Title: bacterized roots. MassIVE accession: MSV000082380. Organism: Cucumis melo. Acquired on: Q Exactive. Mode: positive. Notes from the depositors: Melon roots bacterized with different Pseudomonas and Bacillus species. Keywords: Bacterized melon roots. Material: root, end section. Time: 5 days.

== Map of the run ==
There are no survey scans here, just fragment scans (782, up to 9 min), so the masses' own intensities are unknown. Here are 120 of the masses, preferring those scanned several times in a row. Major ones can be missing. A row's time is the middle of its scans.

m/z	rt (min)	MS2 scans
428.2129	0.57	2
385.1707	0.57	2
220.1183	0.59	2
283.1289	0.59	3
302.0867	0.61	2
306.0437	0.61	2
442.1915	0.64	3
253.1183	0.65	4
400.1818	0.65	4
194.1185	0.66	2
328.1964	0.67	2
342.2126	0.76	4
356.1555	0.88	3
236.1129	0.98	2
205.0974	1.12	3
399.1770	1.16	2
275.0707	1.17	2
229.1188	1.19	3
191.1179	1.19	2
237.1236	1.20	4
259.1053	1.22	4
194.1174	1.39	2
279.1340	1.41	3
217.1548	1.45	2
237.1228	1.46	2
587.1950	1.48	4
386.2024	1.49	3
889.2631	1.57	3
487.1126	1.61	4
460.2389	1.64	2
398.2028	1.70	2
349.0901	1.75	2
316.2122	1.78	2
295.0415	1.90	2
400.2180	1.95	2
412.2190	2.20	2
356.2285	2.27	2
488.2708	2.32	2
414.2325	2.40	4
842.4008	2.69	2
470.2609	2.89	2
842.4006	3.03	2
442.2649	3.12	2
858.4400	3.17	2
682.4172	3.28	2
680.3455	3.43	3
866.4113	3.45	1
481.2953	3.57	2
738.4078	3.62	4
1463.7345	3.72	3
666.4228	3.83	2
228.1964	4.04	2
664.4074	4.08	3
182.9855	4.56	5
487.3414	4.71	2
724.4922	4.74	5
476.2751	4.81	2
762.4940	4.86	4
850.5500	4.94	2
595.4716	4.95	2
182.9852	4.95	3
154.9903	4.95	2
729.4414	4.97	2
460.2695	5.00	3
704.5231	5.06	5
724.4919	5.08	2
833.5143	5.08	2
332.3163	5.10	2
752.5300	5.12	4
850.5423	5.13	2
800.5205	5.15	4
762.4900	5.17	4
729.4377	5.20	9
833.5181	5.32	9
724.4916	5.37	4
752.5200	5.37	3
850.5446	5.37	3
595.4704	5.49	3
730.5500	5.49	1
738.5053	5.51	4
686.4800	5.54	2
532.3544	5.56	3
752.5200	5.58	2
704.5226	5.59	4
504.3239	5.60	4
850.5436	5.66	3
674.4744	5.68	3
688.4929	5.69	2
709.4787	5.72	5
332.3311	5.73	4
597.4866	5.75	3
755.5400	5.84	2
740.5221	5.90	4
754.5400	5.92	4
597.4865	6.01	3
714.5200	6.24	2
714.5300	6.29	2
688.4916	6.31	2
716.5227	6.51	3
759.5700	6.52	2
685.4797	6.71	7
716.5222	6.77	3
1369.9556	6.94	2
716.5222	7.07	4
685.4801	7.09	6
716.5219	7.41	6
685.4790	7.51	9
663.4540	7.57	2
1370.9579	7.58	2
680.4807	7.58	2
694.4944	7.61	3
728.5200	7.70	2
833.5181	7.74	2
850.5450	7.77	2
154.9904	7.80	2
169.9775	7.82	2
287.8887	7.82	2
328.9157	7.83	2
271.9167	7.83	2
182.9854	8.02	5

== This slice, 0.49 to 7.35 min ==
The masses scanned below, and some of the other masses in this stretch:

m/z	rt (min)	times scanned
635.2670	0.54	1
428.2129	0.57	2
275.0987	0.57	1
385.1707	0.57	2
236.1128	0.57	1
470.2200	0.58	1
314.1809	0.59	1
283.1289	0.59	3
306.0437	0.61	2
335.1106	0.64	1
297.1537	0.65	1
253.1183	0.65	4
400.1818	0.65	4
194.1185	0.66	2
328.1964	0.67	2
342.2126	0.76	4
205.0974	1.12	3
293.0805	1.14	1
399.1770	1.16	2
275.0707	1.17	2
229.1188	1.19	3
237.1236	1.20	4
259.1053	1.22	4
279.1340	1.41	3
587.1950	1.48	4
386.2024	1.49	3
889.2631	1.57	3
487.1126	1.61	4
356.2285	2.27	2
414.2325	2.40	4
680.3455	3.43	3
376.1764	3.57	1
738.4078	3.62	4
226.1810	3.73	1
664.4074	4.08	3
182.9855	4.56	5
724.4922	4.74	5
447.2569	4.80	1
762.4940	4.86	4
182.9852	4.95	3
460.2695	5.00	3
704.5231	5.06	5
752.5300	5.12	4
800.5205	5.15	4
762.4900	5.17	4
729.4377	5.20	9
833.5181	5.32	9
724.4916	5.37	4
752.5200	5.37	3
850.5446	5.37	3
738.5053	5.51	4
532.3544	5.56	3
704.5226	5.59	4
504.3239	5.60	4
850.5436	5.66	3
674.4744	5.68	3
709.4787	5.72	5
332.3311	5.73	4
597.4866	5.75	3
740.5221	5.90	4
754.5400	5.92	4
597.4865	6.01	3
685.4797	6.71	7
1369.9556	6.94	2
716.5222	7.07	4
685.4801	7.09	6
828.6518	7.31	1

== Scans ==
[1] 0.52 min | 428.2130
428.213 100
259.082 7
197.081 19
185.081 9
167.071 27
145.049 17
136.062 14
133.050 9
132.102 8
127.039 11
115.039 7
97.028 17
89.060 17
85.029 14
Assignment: Ion formula probably C17H34NO11+. The call may need more than this one scan. Confidence 0.79.

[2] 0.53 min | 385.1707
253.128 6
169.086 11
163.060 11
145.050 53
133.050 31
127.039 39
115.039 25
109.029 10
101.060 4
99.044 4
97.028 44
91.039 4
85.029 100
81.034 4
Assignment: Likely formula C15H28O11 ([M+H]+, ion C15H29O11+). Confidence 0.73.

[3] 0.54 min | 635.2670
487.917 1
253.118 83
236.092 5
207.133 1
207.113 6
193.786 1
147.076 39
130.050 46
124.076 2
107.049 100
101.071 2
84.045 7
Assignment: Fragments with one fitting formula: 147.076 C5H11N2O3+, 130.050 C5H8NO3+, 107.049 C7H7O+, 84.045 C4H6NO+. Formula candidates: C27H43N2O15+ 0.14.

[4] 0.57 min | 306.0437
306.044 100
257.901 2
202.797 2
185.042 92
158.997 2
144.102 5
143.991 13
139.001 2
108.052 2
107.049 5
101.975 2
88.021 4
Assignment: Neutral losses: C6H10O5 to 143.991. Likely CN(C)C(=S)SC1OC(CO)C(O)C(O)C1O (C9H17NO5S2, [M+Na]+). Confidence 0.74.
Possible structures for C9H17NO5S2 [M+Na]+ (probability):
  0.74 CN(C)C(=S)SC1OC(CO)C(O)C(O)C1O
  0.26 something else

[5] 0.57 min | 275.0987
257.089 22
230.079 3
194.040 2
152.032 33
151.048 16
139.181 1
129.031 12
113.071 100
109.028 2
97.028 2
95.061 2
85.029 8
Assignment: Neutral losses: H2O to 257.089. Fragments with one fitting formula: 113.071 C5H9N2O+, 85.029 C4H5O2+. Formula candidates: C9H15N4O6+ 0.80. The first would be C9H14N4O6 as [M+H]+.

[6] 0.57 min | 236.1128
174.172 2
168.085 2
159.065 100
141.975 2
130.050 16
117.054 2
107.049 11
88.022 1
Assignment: Likely triacetin, CC(=O)OCC(COC(C)=O)OC(C)=O (C9H14O6, [M+NH4]+). Confidence 0.88.
Possible structures for C9H14O6 [M+NH4]+ (probability):
  0.88 triacetin, CC(=O)OCC(COC(C)=O)OC(C)=O
  0.04 1,1-diacetyloxypropan-2-yl acetate, CC(=O)OC(C)C(OC(C)=O)OC(C)=O
  0.08 something else

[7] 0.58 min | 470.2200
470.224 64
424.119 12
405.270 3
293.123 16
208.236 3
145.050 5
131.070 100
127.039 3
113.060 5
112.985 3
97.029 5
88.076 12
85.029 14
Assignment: Fragments with one fitting formula: 131.070 C6H11O3+, 113.060 C6H9O2+, 88.076 C4H10NO+, 85.029 C4H5O2+.

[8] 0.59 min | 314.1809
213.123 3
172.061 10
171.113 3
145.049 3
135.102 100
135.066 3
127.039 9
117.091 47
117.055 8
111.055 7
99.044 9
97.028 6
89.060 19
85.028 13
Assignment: Ion formula probably C12H28NO8+. Confidence 0.60.

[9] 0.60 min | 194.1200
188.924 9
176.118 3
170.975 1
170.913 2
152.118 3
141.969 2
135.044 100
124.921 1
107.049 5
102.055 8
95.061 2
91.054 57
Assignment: No confident match or formula.

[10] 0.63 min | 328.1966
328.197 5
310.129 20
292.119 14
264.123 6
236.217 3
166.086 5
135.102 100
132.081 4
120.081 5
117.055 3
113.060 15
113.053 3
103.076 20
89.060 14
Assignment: Ion formula probably C13H30NO8+. The call may need more than this one scan. Confidence 0.62.
Possible structures for C13H26O8 [M+NH4]+ (probability):
  0.13 COC(=O)COCCOCCOCCOCCOCCO
  0.87 something else

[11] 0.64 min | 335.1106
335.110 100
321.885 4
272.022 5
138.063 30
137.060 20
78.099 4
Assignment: Ion formula probably C12H24KO8+. This ion alone may not settle the call.

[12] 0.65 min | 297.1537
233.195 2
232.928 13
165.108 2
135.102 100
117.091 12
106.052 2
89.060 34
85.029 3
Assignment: Neutral losses: C6H10O5 to 135.102, C6H12O6 to 117.091. Ion formula probably C12H25O8+. Confidence 0.63.

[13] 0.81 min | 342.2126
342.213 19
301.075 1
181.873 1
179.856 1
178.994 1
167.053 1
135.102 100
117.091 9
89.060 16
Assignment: Fragments with one fitting formula: 135.102 C6H15O3+, 117.091 C6H13O2+, 89.060 C4H9O2+. Commonly read as 89.060 (polyethylene glycol unit), though other structures fit. Formula candidates: C14H32NO8+ 0.78. The first would be C14H28O8 as [M+NH4]+.

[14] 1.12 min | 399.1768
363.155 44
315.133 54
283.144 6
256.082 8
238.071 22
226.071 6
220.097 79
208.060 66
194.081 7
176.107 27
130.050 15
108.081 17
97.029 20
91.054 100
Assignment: Likely metal adduct ion. Confidence 0.61.

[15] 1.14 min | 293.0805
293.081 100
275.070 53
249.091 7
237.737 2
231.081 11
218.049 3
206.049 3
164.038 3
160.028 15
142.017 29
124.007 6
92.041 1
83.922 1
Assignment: Probably not a sample metabolite as such: calcium adduct ion, CaC12H17N2O4+. Confidence 0.71.

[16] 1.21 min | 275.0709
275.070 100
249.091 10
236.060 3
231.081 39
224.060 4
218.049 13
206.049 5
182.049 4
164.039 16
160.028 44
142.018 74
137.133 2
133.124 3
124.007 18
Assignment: Probably not a sample metabolite as such: calcium adduct ion, CaC12H15N2O3+. Confidence 0.83.

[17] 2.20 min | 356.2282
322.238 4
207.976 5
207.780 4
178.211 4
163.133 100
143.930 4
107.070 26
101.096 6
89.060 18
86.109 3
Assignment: Ion formula probably C15H34NO8+. Confidence 0.70.

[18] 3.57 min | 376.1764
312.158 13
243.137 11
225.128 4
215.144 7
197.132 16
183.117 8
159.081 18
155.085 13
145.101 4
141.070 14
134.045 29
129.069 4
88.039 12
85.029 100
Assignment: Ion formula probably C20H26NO6+. Confidence 0.69.
Possible structures for C20H25NO6 [M+H]+ (probability):
  0.15 CC(=O)C=Cc1ccccc1CCCCCC(=O)NC(CC(=O)O)C(=O)O (in silico)
  0.85 something else

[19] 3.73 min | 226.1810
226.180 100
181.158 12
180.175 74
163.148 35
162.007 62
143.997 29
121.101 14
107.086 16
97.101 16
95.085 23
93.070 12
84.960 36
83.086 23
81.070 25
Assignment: Neutral losses: CH3NO to 181.158, CH2O2 to 180.175. Ion formula probably C13H24NO2+. Confidence 0.80.

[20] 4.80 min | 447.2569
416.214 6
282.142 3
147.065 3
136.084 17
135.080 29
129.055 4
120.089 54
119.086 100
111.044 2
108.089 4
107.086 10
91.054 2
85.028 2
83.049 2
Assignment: Ion formula probably C25H36NO6+. The selected precursor is its M+1 isotope peak. Confidence 0.78.

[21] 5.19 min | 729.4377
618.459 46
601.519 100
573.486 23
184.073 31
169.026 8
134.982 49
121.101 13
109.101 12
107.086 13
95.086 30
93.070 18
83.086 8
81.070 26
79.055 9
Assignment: Fragments with one fitting formula: 121.101 C9H13+, 107.086 C8H11+, 95.086 C7H11+, 93.070 C7H9+, 81.070 C6H9+.

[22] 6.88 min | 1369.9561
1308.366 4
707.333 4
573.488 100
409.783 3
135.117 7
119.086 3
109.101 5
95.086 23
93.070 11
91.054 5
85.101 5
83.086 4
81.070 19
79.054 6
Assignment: Ion formula probably C76H139O16P2+. Some main peaks are unassigned, so the spectrum may be mixed.

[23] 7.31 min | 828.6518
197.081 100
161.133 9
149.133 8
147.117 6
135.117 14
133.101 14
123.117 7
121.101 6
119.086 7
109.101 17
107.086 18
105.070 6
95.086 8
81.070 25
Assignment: Ion formula probably C54H86NO5+. Confidence 0.74.

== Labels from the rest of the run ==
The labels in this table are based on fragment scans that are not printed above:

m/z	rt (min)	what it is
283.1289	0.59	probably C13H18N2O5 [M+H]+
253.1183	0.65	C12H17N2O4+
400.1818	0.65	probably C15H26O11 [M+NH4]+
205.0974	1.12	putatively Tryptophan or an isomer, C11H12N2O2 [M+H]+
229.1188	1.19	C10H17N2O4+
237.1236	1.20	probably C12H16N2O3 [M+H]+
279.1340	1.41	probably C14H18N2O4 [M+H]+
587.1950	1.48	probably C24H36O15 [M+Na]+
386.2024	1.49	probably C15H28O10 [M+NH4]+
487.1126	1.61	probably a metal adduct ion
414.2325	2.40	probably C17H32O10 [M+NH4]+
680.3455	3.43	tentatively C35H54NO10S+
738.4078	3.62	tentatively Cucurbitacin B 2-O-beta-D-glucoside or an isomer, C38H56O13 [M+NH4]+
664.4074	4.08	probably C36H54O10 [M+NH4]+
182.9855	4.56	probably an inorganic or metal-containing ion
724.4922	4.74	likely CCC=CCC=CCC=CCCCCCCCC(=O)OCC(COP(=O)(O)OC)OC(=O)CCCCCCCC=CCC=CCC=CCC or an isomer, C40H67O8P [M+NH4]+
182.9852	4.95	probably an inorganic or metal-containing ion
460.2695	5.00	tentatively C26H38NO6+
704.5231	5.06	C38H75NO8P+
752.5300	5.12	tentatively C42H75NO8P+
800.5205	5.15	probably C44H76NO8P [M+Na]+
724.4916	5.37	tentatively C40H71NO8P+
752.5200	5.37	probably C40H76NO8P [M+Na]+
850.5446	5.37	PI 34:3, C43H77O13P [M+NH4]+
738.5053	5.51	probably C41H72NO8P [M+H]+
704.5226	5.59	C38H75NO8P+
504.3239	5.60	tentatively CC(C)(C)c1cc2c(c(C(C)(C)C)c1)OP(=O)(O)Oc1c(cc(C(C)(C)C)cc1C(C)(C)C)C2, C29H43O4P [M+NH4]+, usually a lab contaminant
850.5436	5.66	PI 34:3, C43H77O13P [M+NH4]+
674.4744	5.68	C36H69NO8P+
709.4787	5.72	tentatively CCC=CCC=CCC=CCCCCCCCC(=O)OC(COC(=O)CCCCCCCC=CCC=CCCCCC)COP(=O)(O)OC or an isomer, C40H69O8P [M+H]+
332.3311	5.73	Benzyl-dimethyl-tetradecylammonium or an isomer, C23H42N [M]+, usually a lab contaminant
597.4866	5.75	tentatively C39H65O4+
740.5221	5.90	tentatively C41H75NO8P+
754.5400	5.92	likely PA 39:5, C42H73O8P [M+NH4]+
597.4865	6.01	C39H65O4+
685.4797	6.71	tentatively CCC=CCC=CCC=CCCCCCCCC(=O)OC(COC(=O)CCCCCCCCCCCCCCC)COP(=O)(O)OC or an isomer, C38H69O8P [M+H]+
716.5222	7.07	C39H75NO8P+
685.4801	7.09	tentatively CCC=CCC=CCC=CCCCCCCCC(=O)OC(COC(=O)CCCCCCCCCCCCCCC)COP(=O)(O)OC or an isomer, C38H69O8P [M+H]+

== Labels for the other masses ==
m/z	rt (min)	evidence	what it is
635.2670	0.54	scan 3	unassigned
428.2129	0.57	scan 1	tentatively C17H34NO11+
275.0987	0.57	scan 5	unassigned
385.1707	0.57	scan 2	probably C15H28O11 [M+H]+
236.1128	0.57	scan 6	likely triacetin, C9H14O6 [M+NH4]+
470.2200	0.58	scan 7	unassigned
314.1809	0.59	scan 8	tentatively C12H28NO8+
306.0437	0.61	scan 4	likely CN(C)C(=S)SC1OC(CO)C(O)C(O)C1O, C9H17NO5S2 [M+Na]+
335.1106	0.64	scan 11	tentatively C12H24KO8+
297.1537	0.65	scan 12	tentatively C12H25O8+
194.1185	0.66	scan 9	unassigned
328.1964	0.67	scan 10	tentatively C13H30NO8+
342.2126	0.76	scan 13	unassigned
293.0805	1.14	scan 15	probably a calcium adduct ion
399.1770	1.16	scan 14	probably a metal adduct ion
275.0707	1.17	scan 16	probably a calcium adduct ion
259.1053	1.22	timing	probably [M+Na]+ of the molecule that gives 237.1236 (C12H16N2O3)
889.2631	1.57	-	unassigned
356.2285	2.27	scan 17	tentatively C15H34NO8+
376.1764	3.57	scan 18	tentatively C20H26NO6+
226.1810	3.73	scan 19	tentatively C13H24NO2+
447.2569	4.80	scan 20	perhaps an isotope peak of C25H36NO6+
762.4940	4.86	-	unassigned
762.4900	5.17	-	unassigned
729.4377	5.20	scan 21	unassigned
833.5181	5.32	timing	probably [M+H]+ of the molecule that gives 850.5446 (PI 34:3)
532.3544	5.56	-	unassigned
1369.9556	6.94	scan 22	tentatively C76H139O16P2+ (the spectrum may be mixed)
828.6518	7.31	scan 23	tentatively C54H86NO5+

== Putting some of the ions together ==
- At 1.20 min, 2 masses probably come from one molecule, C12H16N2O3: 237.1236 [M+H]+ and 259.1053 [M+Na]+.
- At 5.37 min, 2 masses probably come from one molecule, PI 34:3 (C43H77O13P): 850.5446 [M+NH4]+ and 833.5181 [M+H]+.